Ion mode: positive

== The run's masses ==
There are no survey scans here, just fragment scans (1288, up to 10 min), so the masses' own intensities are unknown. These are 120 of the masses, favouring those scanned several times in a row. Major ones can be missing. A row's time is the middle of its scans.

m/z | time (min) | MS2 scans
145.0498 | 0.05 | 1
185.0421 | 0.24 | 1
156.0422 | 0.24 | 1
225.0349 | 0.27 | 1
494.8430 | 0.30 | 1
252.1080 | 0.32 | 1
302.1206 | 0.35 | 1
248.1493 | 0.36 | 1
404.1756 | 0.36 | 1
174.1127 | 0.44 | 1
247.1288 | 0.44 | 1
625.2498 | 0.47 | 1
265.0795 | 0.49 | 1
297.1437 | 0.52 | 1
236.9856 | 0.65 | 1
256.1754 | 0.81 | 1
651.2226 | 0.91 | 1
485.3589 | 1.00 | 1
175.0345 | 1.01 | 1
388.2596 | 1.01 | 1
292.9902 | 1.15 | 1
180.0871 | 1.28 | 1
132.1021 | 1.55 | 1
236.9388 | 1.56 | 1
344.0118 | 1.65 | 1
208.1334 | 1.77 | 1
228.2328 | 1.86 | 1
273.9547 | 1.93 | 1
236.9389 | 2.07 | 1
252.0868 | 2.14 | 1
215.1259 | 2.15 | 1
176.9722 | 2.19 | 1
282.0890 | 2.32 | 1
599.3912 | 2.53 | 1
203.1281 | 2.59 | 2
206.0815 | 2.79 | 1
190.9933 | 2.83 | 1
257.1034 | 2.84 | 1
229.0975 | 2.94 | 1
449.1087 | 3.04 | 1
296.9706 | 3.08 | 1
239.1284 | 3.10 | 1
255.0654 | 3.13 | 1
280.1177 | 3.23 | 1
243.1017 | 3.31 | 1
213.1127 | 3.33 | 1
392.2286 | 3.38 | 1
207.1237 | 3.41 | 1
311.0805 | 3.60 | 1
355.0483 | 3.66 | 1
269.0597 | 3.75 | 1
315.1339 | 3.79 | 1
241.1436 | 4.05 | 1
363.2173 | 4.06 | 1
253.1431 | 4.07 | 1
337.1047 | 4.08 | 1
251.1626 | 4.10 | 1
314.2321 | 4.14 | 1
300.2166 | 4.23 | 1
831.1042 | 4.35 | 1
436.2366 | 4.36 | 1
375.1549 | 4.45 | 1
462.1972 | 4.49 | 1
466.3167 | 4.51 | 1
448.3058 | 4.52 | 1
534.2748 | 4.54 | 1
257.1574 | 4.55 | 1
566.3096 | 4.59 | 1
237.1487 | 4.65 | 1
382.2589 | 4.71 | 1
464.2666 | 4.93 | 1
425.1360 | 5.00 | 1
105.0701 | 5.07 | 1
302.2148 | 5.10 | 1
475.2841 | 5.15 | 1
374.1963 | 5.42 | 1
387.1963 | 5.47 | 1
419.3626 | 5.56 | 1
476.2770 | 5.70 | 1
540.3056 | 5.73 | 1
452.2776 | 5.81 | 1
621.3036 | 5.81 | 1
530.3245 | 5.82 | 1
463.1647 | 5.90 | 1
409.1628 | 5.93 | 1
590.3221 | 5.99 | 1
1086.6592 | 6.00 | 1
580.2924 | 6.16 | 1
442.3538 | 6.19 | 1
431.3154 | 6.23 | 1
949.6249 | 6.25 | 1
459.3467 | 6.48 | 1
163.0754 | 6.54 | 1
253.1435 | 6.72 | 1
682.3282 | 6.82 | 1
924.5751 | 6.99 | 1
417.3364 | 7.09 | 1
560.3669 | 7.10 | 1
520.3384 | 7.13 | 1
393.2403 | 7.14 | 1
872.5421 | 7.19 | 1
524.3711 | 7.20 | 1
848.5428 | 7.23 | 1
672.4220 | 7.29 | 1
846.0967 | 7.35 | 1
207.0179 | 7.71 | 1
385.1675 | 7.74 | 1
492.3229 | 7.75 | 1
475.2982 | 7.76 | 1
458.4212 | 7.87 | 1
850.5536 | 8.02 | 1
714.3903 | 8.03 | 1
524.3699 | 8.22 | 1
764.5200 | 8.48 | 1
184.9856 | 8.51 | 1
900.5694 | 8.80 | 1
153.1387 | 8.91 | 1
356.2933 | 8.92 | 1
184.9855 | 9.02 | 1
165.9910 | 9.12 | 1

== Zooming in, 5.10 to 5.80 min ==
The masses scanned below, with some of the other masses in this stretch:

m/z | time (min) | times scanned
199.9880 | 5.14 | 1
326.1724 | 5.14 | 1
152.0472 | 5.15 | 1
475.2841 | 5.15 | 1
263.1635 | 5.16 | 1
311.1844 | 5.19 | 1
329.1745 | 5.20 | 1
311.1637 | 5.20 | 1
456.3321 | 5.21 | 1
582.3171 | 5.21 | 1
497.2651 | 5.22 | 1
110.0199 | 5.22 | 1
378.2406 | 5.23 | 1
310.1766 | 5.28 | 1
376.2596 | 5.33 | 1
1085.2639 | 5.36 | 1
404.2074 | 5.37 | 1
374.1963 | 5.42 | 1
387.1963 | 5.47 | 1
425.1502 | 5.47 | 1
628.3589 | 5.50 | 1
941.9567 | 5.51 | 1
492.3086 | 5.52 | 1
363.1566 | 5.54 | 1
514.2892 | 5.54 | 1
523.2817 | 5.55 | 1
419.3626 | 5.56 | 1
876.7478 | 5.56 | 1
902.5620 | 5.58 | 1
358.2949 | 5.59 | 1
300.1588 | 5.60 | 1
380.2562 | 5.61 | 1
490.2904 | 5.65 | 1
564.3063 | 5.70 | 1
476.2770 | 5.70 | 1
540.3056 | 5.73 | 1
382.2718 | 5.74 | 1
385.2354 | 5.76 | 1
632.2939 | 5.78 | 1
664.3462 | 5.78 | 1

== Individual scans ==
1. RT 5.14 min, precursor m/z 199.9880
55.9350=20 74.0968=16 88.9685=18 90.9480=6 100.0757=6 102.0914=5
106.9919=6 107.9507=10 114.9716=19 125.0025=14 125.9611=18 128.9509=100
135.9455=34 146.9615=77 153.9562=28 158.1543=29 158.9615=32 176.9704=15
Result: Reads as inorganic or metal-containing ion.

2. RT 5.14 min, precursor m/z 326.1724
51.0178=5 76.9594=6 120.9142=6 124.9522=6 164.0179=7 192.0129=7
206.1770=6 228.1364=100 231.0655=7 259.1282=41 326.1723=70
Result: Ion C18H25NNaO3+, likely [M+Na]+ of C18H25NO3; structure open. This ion alone may not settle the call.
Fragment ions:
m/z 228.1364 C13H19NNaO+ loss of C5H6O2
m/z 326.1723 precursor

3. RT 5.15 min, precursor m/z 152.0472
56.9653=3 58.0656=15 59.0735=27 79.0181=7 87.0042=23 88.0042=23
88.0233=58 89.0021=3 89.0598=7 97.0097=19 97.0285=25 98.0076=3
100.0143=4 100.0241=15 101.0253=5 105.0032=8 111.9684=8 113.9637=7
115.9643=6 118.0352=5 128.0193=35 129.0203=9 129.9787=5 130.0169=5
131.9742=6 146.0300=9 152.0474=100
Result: Ion formula probably C6H11KNO+. This ion alone may not settle the call. Some main peaks are unassigned, so the spectrum may be mixed.

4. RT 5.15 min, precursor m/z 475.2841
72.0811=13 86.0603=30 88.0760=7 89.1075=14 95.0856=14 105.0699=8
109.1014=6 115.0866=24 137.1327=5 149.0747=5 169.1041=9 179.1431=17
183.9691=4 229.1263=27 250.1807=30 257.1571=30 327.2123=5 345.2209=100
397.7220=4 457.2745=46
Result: Ion C23H43N2O6S+, likely [M+H]+ of C23H42N2O6S; structure open.
Fragment ions:
m/z 72.0811 C4H10N+
m/z 86.0603 C4H8NO+
m/z 88.0760 C4H10NO+
m/z 89.1075 C4H13N2+
m/z 95.0856 C7H11+
m/z 105.0699 C8H9+
m/z 109.1014 C8H13+
m/z 115.0866 C5H11N2O+
m/z 137.1327 C10H17+
m/z 149.0747 C5H13N2OS+
m/z 169.1041 C10H17S+
m/z 179.1431 C12H19O+
m/z 229.1263 C12H21O2S+
m/z 250.1807 C15H24NO2+
m/z 257.1571 C14H25O2S+
m/z 345.2209 C17H33N2O3S+
m/z 457.2745 C23H41N2O5S+ loss of H2O

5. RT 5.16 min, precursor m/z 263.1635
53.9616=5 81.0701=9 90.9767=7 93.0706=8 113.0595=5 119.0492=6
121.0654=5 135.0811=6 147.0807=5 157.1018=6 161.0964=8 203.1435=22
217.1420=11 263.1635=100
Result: Ion formula probably C16H23O3+.
Fragment ions:
m/z 81.0701 C6H9+
m/z 93.0706 C7H9+
m/z 113.0595 C6H9O2+
m/z 119.0492 C8H7O+
m/z 121.0654 C8H9O+
m/z 135.0811 C9H11O+
m/z 147.0807 C10H11O+
m/z 157.1018 C12H13+
m/z 161.0964 C11H13O+
m/z 203.1435 C14H19O+ loss of C2H4O2
m/z 263.1635 precursor
Possible structures for C16H22O3 [M+H]+ (probability):
COC(=O)C1CCCC2Cc3occ(C)c3CC21C: 0.13
COC(=O)C1c2ccoc2CC2(C)C(C)CCC12C: 0.04
something else: 0.83

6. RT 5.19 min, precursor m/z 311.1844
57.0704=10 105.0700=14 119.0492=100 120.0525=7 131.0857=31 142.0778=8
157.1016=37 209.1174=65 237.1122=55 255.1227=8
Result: Ion C17H27O5+, likely [M+H]+ of C17H26O5; structure open. This scan alone may not settle the call.
Fragment ions:
m/z 57.0704 C4H9+
m/z 105.0700 C8H9+
m/z 119.0492 C8H7O+
m/z 131.0857 C10H11+
m/z 157.1016 C12H13+
m/z 209.1174 C12H17O3+
m/z 237.1122 C13H17O4+ loss of C4H10O
m/z 255.1227 C13H19O5+ loss of C4H8

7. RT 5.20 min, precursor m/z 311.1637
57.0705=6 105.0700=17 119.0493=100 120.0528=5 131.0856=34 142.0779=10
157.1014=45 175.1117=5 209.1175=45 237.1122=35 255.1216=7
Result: Ion formula probably C20H23O3+. This scan alone may not settle the call.
Fragment ions:
m/z 57.0705 C4H9+
m/z 105.0700 C8H9+
m/z 119.0493 C8H7O+
m/z 131.0856 C10H11+
m/z 157.1014 C12H13+
m/z 175.1117 C12H15O+
m/z 209.1175 C12H17O3+

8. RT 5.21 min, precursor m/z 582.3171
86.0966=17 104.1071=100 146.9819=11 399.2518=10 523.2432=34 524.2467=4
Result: A weak lead: PC 20:3, C28H50NO8P, [M+Na]+.
Fragment ions:
m/z 86.0966 C5H12N+
m/z 104.1071 C5H14NO+
m/z 146.9819 C2H5NaO4P+
m/z 523.2432 C25H41NaO8P+ loss of C3H9N

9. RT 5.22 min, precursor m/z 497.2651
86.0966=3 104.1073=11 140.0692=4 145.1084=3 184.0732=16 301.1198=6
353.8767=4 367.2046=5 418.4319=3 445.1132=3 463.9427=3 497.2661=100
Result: Appears at about the same time as scan 4, and the two masses fit one molecule, C23H42N2O6S, as [M+H]+ there and [M+Na]+ here. From this scan alone: Fragments with one fitting formula: 145.1084 C5H13N4O+, 104.1073 C5H14NO+, 86.0966 C5H12N+. Commonly read as 104.1073 (choline), though other structures fit.

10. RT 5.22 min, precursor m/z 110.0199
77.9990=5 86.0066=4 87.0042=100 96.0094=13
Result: Reads as inorganic or metal-containing ion.

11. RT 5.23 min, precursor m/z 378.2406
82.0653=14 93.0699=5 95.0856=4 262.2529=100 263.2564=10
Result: The ion is C18H37NO5P+. Some main peaks are unassigned, so the spectrum may be mixed.

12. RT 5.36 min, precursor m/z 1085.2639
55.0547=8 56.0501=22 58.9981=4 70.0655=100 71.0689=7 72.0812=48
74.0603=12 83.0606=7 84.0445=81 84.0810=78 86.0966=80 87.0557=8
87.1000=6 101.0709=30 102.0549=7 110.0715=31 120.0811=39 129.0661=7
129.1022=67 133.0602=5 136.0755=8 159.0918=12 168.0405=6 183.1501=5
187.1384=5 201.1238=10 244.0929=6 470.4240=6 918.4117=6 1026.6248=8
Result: Fragments with one fitting formula: 168.0405 C6H6N3O3+, 159.0918 C10H11N2+, 129.0661 C5H9N2O2+, 120.0811 C8H10N+, 110.0715 C5H8N3+, 102.0549 C4H8NO2+, 101.0709 C4H9N2O+, 87.0557 C3H7N2O+, 86.0966 C5H12N+, 84.0810 C5H10N+, 84.0445 C4H6NO+, 83.0606 C4H7N2+, 74.0603 C3H8NO+, 72.0812 C4H10N+, 70.0655 C4H8N+, 56.0501 C3H6N+, 55.0547 C4H7+. Commonly read as 120.0811 (phenylalanine immonium), 110.0715 (histidine immonium), 86.0966 (leucine or isoleucine immonium), though other structures fit.

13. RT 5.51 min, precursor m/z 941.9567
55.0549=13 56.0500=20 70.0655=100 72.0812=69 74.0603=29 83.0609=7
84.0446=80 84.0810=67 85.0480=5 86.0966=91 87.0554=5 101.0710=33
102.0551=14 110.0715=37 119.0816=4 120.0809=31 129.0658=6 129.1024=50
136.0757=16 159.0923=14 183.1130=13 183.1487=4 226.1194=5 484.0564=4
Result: Fragments with one fitting formula: 159.0923 C10H11N2+, 129.1024 C6H13N2O+, 129.0658 C5H9N2O2+, 120.0809 C8H10N+, 110.0715 C5H8N3+, 102.0551 C4H8NO2+, 101.0710 C4H9N2O+, 87.0554 C3H7N2O+, 86.0966 C5H12N+, 84.0810 C5H10N+, 84.0446 C4H6NO+, 83.0609 C4H7N2+, 74.0603 C3H8NO+, 72.0812 C4H10N+, 70.0655 C4H8N+, 56.0500 C3H6N+, 55.0549 C4H7+. Commonly read as 120.0809 (phenylalanine immonium), 110.0715 (histidine immonium), 86.0966 (leucine or isoleucine immonium), though other structures fit.

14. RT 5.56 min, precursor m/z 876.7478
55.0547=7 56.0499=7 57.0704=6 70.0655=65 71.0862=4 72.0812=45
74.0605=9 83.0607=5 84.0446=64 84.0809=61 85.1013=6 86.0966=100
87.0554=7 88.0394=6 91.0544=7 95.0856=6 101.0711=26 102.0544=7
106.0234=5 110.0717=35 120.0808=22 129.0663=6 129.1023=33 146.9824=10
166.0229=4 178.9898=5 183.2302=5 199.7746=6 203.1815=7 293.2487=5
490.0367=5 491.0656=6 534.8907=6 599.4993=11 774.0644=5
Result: Fragments with one fitting formula: 129.0663 C5H9N2O2+, 120.0808 C8H10N+, 102.0544 C4H8NO2+, 101.0711 C4H9N2O+, 95.0856 C7H11+, 91.0544 C7H7+, 88.0394 C3H6NO2+, 87.0554 C3H7N2O+, 86.0966 C5H12N+, 85.1013 C6H13+, 84.0809 C5H10N+, 84.0446 C4H6NO+, 83.0607 C4H7N2+, 74.0605 C3H8NO+, 72.0812 C4H10N+, 70.0655 C4H8N+, 57.0704 C4H9+, 56.0499 C3H6N+, 55.0547 C4H7+. Commonly read as 120.0808 (phenylalanine immonium), 86.0966 (leucine or isoleucine immonium), 84.0809 (lysine or pipecolate immonium), though other structures fit.

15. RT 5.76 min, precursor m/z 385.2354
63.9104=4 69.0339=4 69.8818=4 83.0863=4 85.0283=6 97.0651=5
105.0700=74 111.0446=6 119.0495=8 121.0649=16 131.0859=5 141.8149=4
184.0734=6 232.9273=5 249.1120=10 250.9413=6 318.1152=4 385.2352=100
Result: The ion is C22H34NaO4+. This ion alone may not settle the call.
Fragment ions:
m/z 69.0339 C4H5O+
m/z 83.0863 C6H11+
m/z 85.0283 C4H5O2+
m/z 97.0651 C6H9O+
m/z 105.0700 C8H9+
m/z 111.0446 C6H7O2+
m/z 119.0495 C8H7O+
m/z 121.0649 C8H9O+
m/z 131.0859 C10H11+
m/z 249.1120 C14H17O4+
m/z 385.2352 precursor

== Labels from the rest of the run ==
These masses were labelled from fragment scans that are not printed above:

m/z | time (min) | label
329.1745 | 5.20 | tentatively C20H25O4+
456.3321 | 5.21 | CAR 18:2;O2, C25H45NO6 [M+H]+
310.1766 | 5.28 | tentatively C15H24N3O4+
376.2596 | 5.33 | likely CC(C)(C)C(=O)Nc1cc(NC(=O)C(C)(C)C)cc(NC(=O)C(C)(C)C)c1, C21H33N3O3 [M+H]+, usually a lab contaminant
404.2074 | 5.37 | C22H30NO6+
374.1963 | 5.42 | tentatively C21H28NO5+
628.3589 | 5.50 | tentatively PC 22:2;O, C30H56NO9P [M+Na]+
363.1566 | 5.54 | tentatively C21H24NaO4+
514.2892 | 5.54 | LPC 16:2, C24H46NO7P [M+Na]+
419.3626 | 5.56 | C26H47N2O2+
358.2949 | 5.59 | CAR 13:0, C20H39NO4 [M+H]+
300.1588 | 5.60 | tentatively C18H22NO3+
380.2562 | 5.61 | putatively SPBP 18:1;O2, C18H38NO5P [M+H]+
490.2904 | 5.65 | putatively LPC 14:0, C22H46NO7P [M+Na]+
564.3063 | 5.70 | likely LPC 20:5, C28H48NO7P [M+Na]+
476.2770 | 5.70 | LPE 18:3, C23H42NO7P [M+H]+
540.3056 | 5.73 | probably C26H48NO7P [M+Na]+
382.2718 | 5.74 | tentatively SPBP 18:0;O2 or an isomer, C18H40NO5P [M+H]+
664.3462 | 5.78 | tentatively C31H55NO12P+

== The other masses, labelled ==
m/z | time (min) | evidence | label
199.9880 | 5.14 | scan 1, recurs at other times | probably an inorganic or metal-containing ion (perhaps background, or a peak's tail)
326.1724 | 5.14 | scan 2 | probably C18H25NO3 [M+Na]+
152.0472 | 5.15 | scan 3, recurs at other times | tentatively C6H11KNO+ (the spectrum may be mixed) (perhaps background, or a peak's tail)
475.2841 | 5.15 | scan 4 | probably C23H42N2O6S [M+H]+
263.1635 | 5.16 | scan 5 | tentatively C16H23O3+
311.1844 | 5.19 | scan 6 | probably C17H26O5 [M+H]+
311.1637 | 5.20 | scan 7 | tentatively C20H23O3+
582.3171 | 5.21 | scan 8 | tentatively PC 20:3, C28H50NO8P [M+Na]+
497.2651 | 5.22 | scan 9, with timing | probably [M+Na]+ of the molecule that gives 475.2841 (C23H42N2O6S)
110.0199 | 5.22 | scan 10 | probably an inorganic or metal-containing ion
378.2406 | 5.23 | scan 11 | probably C18H37NO5P+ (the spectrum may be mixed)
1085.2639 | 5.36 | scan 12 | unknown
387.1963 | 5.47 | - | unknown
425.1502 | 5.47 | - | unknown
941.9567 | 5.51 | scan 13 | unknown
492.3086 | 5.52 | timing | probably [M+H]+ of the molecule that gives 514.2892 (LPC 16:2)
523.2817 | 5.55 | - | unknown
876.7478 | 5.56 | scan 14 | unknown
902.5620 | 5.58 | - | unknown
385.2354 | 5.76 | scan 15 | probably C22H34NaO4+
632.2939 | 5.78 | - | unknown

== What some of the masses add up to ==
- At 5.15 min, 2 masses probably come from one molecule, C23H42N2O6S: 475.2841 [M+H]+ and 497.2651 [M+Na]+.
- At 5.54 min, 2 masses probably come from one molecule, LPC 16:2 (C24H46NO7P): 514.2892 [M+Na]+ and 492.3086 [M+H]+.